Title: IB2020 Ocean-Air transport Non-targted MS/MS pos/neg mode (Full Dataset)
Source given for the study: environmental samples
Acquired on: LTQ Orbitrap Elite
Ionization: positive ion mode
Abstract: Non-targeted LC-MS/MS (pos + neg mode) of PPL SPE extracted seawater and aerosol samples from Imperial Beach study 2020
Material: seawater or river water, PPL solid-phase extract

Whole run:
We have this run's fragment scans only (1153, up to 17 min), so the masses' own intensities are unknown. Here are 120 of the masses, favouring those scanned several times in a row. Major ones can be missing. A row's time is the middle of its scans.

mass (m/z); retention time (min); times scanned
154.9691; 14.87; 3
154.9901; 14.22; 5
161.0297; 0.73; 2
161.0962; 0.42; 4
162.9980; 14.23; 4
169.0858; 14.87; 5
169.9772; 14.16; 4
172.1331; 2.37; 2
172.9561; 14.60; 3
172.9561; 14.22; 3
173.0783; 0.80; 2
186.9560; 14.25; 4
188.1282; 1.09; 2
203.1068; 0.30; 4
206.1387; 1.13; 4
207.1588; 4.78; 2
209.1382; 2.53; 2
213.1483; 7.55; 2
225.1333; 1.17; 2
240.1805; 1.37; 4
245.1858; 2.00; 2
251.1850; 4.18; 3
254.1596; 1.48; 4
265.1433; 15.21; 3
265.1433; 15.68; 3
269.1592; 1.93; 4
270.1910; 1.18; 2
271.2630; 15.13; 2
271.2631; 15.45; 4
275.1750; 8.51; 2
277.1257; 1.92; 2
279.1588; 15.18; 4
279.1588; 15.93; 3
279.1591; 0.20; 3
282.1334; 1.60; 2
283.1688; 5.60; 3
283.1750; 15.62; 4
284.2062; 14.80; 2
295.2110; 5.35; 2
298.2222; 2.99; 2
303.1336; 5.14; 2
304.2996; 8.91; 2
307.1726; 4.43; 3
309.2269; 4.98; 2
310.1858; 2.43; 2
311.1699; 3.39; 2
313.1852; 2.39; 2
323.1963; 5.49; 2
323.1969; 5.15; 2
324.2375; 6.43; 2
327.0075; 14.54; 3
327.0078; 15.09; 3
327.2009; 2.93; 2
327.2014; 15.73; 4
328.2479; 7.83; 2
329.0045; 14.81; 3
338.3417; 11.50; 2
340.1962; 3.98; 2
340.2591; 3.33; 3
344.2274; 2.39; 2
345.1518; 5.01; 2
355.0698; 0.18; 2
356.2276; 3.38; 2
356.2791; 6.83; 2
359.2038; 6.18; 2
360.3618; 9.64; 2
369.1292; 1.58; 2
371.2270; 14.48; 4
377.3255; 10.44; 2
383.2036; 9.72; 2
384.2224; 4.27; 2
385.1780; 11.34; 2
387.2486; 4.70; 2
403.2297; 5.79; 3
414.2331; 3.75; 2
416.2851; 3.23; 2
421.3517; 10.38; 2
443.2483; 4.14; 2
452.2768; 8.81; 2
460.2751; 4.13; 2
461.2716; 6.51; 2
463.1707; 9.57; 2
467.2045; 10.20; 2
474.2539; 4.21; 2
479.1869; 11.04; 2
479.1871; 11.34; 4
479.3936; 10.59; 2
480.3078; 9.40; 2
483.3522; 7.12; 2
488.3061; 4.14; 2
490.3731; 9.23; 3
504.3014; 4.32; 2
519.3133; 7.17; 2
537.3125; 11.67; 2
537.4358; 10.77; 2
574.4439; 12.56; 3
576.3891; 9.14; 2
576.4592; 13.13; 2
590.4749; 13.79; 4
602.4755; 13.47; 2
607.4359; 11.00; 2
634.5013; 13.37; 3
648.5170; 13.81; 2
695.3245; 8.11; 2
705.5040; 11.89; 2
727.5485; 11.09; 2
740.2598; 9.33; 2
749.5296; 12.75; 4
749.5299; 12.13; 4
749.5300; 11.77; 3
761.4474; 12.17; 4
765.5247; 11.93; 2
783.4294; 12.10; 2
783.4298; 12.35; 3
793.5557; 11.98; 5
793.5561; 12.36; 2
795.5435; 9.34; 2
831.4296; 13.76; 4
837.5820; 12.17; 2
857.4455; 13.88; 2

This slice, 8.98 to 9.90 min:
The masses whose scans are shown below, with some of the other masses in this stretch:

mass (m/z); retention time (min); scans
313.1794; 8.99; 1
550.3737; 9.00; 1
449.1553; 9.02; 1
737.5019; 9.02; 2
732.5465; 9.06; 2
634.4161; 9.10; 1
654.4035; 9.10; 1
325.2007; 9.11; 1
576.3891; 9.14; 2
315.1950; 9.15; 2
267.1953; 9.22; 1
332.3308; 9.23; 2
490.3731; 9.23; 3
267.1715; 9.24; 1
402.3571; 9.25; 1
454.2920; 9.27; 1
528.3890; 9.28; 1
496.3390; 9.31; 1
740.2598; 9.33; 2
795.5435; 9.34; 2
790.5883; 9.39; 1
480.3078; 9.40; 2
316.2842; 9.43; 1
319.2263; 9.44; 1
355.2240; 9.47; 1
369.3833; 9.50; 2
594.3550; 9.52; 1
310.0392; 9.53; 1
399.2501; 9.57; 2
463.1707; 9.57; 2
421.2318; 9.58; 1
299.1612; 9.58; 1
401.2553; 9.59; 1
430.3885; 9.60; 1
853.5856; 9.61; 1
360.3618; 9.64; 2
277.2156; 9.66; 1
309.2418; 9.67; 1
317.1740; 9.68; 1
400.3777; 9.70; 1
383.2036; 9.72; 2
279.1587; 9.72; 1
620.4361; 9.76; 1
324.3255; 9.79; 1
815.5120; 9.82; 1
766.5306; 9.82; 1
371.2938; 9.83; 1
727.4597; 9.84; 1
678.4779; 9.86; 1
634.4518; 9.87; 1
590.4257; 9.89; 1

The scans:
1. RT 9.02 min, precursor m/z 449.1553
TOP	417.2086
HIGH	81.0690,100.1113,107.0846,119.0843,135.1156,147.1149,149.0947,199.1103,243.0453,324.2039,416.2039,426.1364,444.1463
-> By mass alone: 107.0846 C8H11+, 100.1113 C6H14N+.

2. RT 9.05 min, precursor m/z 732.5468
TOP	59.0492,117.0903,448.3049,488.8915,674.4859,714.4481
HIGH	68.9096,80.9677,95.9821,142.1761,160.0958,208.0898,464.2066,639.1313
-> Ion formula probably C36H78NO13+. This scan alone may not settle the call.

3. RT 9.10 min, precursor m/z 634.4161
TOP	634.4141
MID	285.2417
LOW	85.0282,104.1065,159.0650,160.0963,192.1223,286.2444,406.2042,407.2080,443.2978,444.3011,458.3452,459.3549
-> By mass alone: 160.0963 C7H14NO3+, 104.1065 C5H14NO+, 85.0282 C4H5O2+.

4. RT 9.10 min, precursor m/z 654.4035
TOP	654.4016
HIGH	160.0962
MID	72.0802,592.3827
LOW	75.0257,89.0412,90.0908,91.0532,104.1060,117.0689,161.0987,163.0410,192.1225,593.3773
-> Ion formula probably C29H61NNaO13+. This ion alone may not settle the call.
Fragment ions: 72.0802 C4H10N+; 90.0908 C4H12NO+; 91.0532 C7H7+; 104.1060 C5H14NO+; 117.0689 C9H9+; 160.0962 C7H14NO3+; 192.1225 C8H18NO4+; 654.4016 precursor

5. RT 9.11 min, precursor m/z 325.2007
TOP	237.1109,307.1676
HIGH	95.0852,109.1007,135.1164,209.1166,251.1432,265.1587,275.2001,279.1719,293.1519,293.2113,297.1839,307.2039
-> Ion formula probably C18H29O5+.
Fragment ions: 95.0852 C7H11+; 109.1007 C8H13+; 135.1164 C10H15+; 209.1166 C12H17O3+; 237.1109 C13H17O4+ (loss of C5H12O)

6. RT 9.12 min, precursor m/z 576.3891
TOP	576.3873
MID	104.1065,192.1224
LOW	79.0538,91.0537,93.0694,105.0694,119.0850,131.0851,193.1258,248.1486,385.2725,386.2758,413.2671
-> Ion formula probably C33H54NO7+.
Fragment ions: 79.0538 C6H7+; 91.0537 C7H7+; 93.0694 C7H9+; 104.1065 C5H14NO+; 105.0694 C8H9+; 119.0850 C9H11+; 131.0851 C10H11+; 192.1224 C8H18NO4+; 248.1486 C11H22NO5+; 385.2725 C25H37O3+; 413.2671 C26H37O4+; 576.3873 precursor

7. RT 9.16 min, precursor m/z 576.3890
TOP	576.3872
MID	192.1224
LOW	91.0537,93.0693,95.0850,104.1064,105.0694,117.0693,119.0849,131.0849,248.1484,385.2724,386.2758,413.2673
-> Ion formula probably C33H54NO7+.
Fragment ions: 91.0537 C7H7+; 93.0693 C7H9+; 95.0850 C7H11+; 104.1064 C5H14NO+; 105.0694 C8H9+; 117.0693 C9H9+; 119.0849 C9H11+; 131.0849 C10H11+; 192.1224 C8H18NO4+; 248.1484 C11H22NO5+; 385.2724 C25H37O3+; 413.2673 C26H37O4+; 576.3872 precursor

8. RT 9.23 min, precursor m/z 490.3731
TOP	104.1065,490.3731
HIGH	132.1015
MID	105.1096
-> [M+H]+ of C26H51NO7; probably LDGCC 16:0, CCCCCCCCCCCCCCCC(=O)OCC(O)COC(OCC[N+](C)(C)C)C(=O)[O-] or a near isomer.
Fragment ions: 104.1065 C5H14NO+; 132.1015 C6H14NO2+; 490.3731 precursor

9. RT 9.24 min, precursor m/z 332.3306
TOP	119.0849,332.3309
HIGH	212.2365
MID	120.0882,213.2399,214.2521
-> The ion is C23H42N+.
Fragment ions: 119.0849 C9H11+; 212.2365 C14H30N+; 214.2521 C14H32N+; 332.3309 precursor

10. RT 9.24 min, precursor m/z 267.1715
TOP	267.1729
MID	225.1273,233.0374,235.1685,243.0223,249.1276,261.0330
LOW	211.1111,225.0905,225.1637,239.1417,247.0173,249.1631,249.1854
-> Unassigned.

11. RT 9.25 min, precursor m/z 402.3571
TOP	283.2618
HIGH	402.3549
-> Ion formula probably C23H48NO4+.
Fragment ions: 283.2618 C18H35O2+; 402.3549 precursor

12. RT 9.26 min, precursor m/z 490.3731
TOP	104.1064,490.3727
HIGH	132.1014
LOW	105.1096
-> [M+H]+ of C26H51NO7; probably LDGCC 16:0, CCCCCCCCCCCCCCCC(=O)OCC(O)COC(OCC[N+](C)(C)C)C(=O)[O-] or a near isomer.
Fragment ions: 104.1064 C5H14NO+; 132.1014 C6H14NO2+; 490.3727 precursor

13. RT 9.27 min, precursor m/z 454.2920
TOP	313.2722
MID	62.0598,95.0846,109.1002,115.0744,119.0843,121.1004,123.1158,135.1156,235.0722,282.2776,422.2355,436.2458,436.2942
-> Level 3: LPE 16:0 | C21H44NO7P | [M+H]+. The spectrum gives chain length, not branching or attachment site.
Fragment ions: 62.0598 C2H8NO+; 95.0846 C7H11+; 109.1002 C8H13+; 115.0744 C6H11O2+; 119.0843 C9H11+; 121.1004 C9H13+; 123.1158 C9H15+; 135.1156 C10H15+; 235.0722 C9H16O5P+; 282.2776 C18H36NO+; 313.2722 C19H37O3+

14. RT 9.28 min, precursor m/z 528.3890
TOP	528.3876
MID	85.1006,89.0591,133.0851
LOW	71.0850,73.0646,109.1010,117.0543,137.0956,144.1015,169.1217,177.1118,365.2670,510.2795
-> Ion formula probably C29H54NO7+.
Fragment ions: 71.0850 C5H11+; 73.0646 C4H9O+; 85.1006 C6H13+; 109.1010 C8H13+; 117.0543 C5H9O3+; 137.0956 C9H13O+; 144.1015 C7H14NO2+; 169.1217 C10H17O2+; 365.2670 C22H37O4+; 528.3876 precursor

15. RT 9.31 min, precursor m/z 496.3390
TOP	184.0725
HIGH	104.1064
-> Lipid: LPC 16:0 (C24H50NO7P, [M+H]+).
Fragment ions: 104.1064 C5H14NO+; 184.0725 C5H15NO4P+

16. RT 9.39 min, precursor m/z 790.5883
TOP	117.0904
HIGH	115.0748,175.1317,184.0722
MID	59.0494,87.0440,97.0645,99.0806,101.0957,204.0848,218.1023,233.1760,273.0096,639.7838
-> Likely CC(O)COC(C)COC(C)COC(C)COC(C)COC(C)COC(C)COC(C)COC(C)COC(C)COC(C)COC(C)COC(C)CO (C39H80O14, [M+NH4]+).
Fragment ions: 59.0494 C3H7O+; 87.0440 C4H7O2+; 97.0645 C6H9O+; 99.0806 C6H11O+; 101.0957 C6H13O+; 115.0748 C6H11O2+; 117.0904 C6H13O2+; 175.1317 C9H19O3+; 204.0848 C8H14NO5+
Ranked candidates for C39H80O14 [M+NH4]+: 0.73 CC(O)COC(C)COC(C)COC(C)COC(C)COC(C)COC(C)COC(C)COC(C)COC(C)COC(C)COC(C)COC(C)CO; 0.27 none of these

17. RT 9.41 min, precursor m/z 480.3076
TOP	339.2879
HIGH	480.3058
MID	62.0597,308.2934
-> Level 3: LPE 18:1 | C23H46NO7P | [M+H]+.
Fragment ions: 62.0597 C2H8NO+; 308.2934 C20H38NO+; 339.2879 C21H39O3+; 480.3058 precursor

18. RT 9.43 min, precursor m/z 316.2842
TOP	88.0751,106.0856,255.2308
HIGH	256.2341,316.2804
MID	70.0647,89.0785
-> [M+H]+ of C18H37NO3; probably N,N-bis(2-hydroxyethyl)tetradecanamide, CCCCCCCCCCCCCC(=O)N(CCO)CCO or a near isomer.
Fragment ions: 70.0647 C4H8N+; 88.0751 C4H10NO+; 106.0856 C4H12NO2+; 255.2308 C16H31O2+ (loss of C2H7NO); 316.2804 precursor

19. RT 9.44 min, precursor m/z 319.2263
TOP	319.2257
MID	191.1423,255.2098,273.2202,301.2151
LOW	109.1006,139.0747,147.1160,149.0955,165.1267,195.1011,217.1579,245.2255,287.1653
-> C20H31O3+; most likely C20H30O3 as [M+H]+. No structure assigned. Likely class: Prenol lipids.
Fragment ions: 109.1006 C8H13+; 139.0747 C8H11O2+; 147.1160 C11H15+; 149.0955 C10H13O+; 165.1267 C11H17O+; 191.1423 C13H19O+; 195.1011 C11H15O3+; 217.1579 C15H21O+; 245.2255 C18H29+ (loss of C2H2O3); 255.2098 C19H27+ (loss of CH2O2 + H2O); 273.2202 C19H29O+ (loss of CH2O2); 301.2151 C20H29O2+ (loss of H2O); 319.2257 precursor

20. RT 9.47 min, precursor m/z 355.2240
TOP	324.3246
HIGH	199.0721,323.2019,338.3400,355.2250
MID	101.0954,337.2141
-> Ion formula probably C23H31O3+.

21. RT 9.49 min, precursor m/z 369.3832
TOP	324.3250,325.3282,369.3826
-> Tentatively Stearamidopropyl dimethylamine, CCCCCCCCCCCCCCCCCC(=O)NCCCN(C)C or a related isomer (C23H48N2O, [M+H]+). Likely class: Fatty Acyls.
Fragment ions: 324.3250 C21H42NO+ (loss of C2H7N); 369.3826 precursor

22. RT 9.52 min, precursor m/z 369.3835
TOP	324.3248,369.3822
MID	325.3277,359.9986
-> C23H49N2O+; most likely C23H48N2O as [M+H]+. No structure assigned.
Fragment ions: 324.3248 C21H42NO+ (loss of C2H7N); 369.3822 precursor
Ranked candidates for C23H48N2O [M+H]+: 0.41 Stearamidopropyl dimethylamine, CCCCCCCCCCCCCCCCCC(=O)NCCCN(C)C; 0.27 N-[3-(dimethylamino)propyl]-16-methylheptadecanamide, CC(C)CCCCCCCCCCCCCCC(=O)NCCCN(C)C; 0.05 N-[1-(dimethylamino)propan-2-yl]octadecanamide, CCCCCCCCCCCCCCCCCC(=O)NC(C)CN(C)C; 0.27 none of these

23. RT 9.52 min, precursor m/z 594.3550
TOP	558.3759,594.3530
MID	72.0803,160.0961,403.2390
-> Losses from the precursor: HCl to 558.3759. By mass alone: 160.0961 C7H14NO3+, 72.0803 C4H10N+.

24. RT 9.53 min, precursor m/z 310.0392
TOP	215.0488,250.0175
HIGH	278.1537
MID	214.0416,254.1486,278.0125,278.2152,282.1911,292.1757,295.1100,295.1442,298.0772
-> Tentatively methyl 2-[2-(2,6-dichloroanilino)phenyl]acetate, COC(=O)Cc1ccccc1Nc1c(Cl)cccc1Cl (C15H13Cl2NO2, [M+H]+).
Fragment ions: 214.0416 C13H9ClN+ (loss of C2H5ClO2); 215.0488 C13H10ClN+•; 250.0175 C13H10Cl2N+ (loss of C2H4O2); 278.0125 C14H10Cl2NO+ (loss of CH4O)
Ranked candidates for C15H13Cl2NO2 [M+H]+: 0.63 methyl 2-[2-(2,6-dichloroanilino)phenyl]acetate, COC(=O)Cc1ccccc1Nc1c(Cl)cccc1Cl; 0.37 none of these

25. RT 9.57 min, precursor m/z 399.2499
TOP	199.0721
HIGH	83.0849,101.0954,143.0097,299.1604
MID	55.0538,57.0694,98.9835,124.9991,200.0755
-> Level 2: Tri(butoxyethyl)phosphate | C18H39O7P | [M+H]+ | C(COCCCC)OP(=O)(OCCOCCCC)OCCOCCCC.
Fragment ions: 57.0694 C4H9+; 83.0849 C6H11+; 98.9835 H4O4P+; 101.0954 C6H13O+; 124.9991 C2H6O4P+; 143.0097 C2H8O5P+; 199.0721 C6H16O5P+; 299.1604 C12H28O6P+

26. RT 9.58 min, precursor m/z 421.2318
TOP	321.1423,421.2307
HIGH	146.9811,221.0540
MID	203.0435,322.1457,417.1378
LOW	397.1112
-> Elutes with scan 25, and together they fit one molecule, C18H39O7P, as [M+H]+ there and [M+Na]+ here. That would make the ion C18H39NaO7P+.
Fragment ions: 146.9811 C2H5NaO4P+; 203.0435 C6H13NaO4P+; 221.0540 C6H15NaO5P+; 321.1423 C12H27NaO6P+; 421.2307 precursor
Ranked candidates for C18H39O7P [M+Na]+: 0.17 Tri(butoxyethyl)phosphate, CCCCOCCOP(=O)(OCCOCCCC)OCCOCCCC; 0.83 none of these

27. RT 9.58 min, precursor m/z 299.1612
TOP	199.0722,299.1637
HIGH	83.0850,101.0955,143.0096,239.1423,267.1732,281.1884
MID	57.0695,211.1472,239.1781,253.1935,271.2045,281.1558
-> The ion is C12H28O6P+. This scan alone may not settle the call.

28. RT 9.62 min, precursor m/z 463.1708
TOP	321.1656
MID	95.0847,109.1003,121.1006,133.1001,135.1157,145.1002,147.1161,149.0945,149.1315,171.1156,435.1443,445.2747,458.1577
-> By mass alone: 171.1156 C13H15+, 149.1315 C11H17+, 147.1161 C11H15+, 145.1002 C11H13+, 135.1157 C10H15+, 133.1001 C10H13+, 121.1006 C9H13+, 109.1003 C8H13+, 95.0847 C7H11+.

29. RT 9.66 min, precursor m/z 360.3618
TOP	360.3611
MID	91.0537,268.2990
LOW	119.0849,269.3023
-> Cetalkonium, CCCCCCCCCCCCCCCC[N+](C)(C)Cc1ccccc1 or a close isomer (C25H46N, [M]+). Likely class: Benzene and substituted derivatives.
Fragment ions: 91.0537 C7H7+; 119.0849 C9H11+; 268.2990 C18H38N+ (loss of C7H8); 360.3611 precursor

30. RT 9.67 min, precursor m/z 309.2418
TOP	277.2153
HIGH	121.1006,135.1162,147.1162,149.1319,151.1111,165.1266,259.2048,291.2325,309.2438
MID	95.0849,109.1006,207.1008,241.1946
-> The ion is C19H33O3+.
Fragment ions: 95.0849 C7H11+; 109.1006 C8H13+; 121.1006 C9H13+; 135.1162 C10H15+; 147.1162 C11H15+; 149.1319 C11H17+; 151.1111 C10H15O+; 165.1266 C11H17O+; 241.1946 C18H25+; 259.2048 C18H27O+; 277.2153 C18H29O2+ (loss of CH4O); 309.2438 precursor

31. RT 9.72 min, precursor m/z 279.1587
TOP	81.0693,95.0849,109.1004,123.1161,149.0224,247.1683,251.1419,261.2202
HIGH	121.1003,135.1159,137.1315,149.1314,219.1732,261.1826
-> C16H23O4+; most likely C16H22O4 as [M+H]+. No structure assigned.
Fragment ions: 81.0693 C6H9+; 95.0849 C7H11+; 109.1004 C8H13+; 121.1003 C9H13+; 123.1161 C9H15+; 135.1159 C10H15+; 137.1315 C10H17+; 149.0224 C8H5O3+; 149.1314 C11H17+

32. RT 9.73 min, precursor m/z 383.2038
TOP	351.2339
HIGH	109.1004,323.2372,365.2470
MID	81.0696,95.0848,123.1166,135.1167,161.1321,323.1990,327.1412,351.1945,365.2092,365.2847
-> Ion formula probably C18H32NaO7+. This scan alone may not settle the call.

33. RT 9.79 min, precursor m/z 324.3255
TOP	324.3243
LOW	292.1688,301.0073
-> Ion formula probably C21H42NO+. May be an in-source fragment.

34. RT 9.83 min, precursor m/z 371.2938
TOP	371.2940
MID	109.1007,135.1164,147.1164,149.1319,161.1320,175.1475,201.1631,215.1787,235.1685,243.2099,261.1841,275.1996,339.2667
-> The ion is C25H39O2+. Likely class: Steroids and steroid derivatives.
Fragment ions: 109.1007 C8H13+; 135.1164 C10H15+; 147.1164 C11H15+; 149.1319 C11H17+; 161.1320 C12H17+; 175.1475 C13H19+; 201.1631 C15H21+; 215.1787 C16H23+; 235.1685 C15H23O2+; 243.2099 C18H27+; 261.1841 C17H25O2+; 275.1996 C18H27O2+ (loss of C7H12); 339.2667 C24H35O+ (loss of CH4O); 371.2940 precursor

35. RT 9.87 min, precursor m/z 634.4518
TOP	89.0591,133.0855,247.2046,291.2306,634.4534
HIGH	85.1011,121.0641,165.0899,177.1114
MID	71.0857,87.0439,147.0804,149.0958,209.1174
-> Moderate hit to Nonoxynol-9, O(CCOCCOCCOCCOCCOCCOCCOCCOCCO)c1ccc(CCCCCCCCC)cc1; C33H60O10 as [M+NH4]+. The formula is firmer than the structure.
Fragment ions: 71.0857 C5H11+; 85.1011 C6H13+; 87.0439 C4H7O2+; 89.0591 C4H9O2+; 121.0641 C8H9O+; 133.0855 C6H13O3+; 147.0804 C10H11O+; 149.0958 C10H13O+; 165.0899 C10H13O2+; 177.1114 C8H17O4+; 247.2046 C17H27O+; 291.2306 C19H31O2+; 634.4534 precursor

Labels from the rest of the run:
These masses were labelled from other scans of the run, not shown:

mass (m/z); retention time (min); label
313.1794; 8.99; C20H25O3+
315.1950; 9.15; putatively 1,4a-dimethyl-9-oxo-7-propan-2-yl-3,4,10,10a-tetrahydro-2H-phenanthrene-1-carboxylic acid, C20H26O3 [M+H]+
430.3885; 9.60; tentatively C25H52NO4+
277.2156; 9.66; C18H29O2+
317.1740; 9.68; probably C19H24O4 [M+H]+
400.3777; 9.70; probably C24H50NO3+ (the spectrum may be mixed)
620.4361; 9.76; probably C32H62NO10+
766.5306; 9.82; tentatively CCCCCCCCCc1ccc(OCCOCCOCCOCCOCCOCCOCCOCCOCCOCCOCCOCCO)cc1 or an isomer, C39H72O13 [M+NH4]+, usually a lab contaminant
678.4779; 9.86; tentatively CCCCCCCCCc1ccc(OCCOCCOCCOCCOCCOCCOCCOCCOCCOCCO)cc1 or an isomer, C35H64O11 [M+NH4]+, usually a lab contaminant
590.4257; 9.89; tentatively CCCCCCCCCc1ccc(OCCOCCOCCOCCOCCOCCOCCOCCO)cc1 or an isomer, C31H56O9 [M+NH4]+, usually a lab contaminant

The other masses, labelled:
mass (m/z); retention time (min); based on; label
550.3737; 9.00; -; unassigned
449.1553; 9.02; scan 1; unassigned
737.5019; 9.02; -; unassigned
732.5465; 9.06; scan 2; tentatively C36H78NO13+
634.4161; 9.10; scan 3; unassigned
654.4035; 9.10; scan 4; tentatively C29H61NNaO13+
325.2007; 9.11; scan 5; tentatively C18H29O5+
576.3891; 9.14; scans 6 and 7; tentatively C33H54NO7+
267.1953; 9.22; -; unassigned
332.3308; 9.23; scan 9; C23H42N+
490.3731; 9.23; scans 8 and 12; likely LDGCC 16:0 or an isomer, C26H51NO7 [M+H]+
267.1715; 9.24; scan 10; unassigned
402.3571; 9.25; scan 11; tentatively C23H48NO4+
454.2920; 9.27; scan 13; LPE 16:0, C21H44NO7P [M+H]+
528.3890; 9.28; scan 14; tentatively C29H54NO7+
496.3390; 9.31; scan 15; LPC 16:0, C24H50NO7P [M+H]+
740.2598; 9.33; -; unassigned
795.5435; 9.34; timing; probably [M+Na]+ of the molecule that gives 790.5883 (C39H80O14), usually a lab contaminant
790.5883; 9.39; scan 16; likely CC(O)COC(C)COC(C)COC(C)COC(C)COC(C)COC(C)COC(C)COC(C)COC(C)COC(C)COC(C)COC(C)CO, C39H80O14 [M+NH4]+, usually a lab contaminant
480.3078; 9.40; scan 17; LPE 18:1, C23H46NO7P [M+H]+
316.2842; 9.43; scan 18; likely N,N-bis(2-hydroxyethyl)tetradecanamide or an isomer, C18H37NO3 [M+H]+, usually a lab contaminant
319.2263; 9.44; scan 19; probably C20H30O3 [M+H]+
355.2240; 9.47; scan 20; tentatively C23H31O3+
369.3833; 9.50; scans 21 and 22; tentatively Stearamidopropyl dimethylamine or an isomer, C23H48N2O [M+H]+, usually a lab contaminant
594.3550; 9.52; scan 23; unassigned
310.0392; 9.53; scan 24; tentatively methyl 2-[2-(2,6-dichloroanilino)phenyl]acetate, C15H13Cl2NO2 [M+H]+
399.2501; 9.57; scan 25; putatively Tri(butoxyethyl)phosphate, C18H39O7P [M+H]+, usually a lab contaminant
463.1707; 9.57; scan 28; unassigned
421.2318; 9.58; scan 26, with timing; probably [M+Na]+ of the molecule that gives 399.2501 (putatively Tri(butoxyethyl)phosphate), usually a lab contaminant
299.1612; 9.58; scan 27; probably C12H28O6P+
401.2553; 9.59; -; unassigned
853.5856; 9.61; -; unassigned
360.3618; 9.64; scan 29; Cetalkonium or an isomer, C25H46N [M]+, usually a lab contaminant
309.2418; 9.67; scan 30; C19H33O3+
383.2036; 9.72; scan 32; tentatively C18H32NaO7+
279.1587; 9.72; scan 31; probably C16H22O4 [M+H]+
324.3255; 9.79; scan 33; tentatively C21H42NO+
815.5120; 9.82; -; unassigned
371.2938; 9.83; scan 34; C25H39O2+
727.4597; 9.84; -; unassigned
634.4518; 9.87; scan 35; tentatively Nonoxynol-9 or an isomer, C33H60O10 [M+NH4]+, usually a lab contaminant

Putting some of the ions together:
- At 9.39 min, 2 masses probably come from one molecule, likely CC(O)COC(C)COC(C)COC(C)COC(C)COC(C)COC(C)COC(C)COC(C)COC(C)COC(C)COC(C)COC(C)CO (C39H80O14), usually a lab contaminant: 790.5883 [M+NH4]+ and 795.5435 [M+Na]+.
- At 9.57 min, 2 masses probably come from one molecule, putatively Tri(butoxyethyl)phosphate (C18H39O7P), usually a lab contaminant: 399.2501 [M+H]+ and 421.2318 [M+Na]+.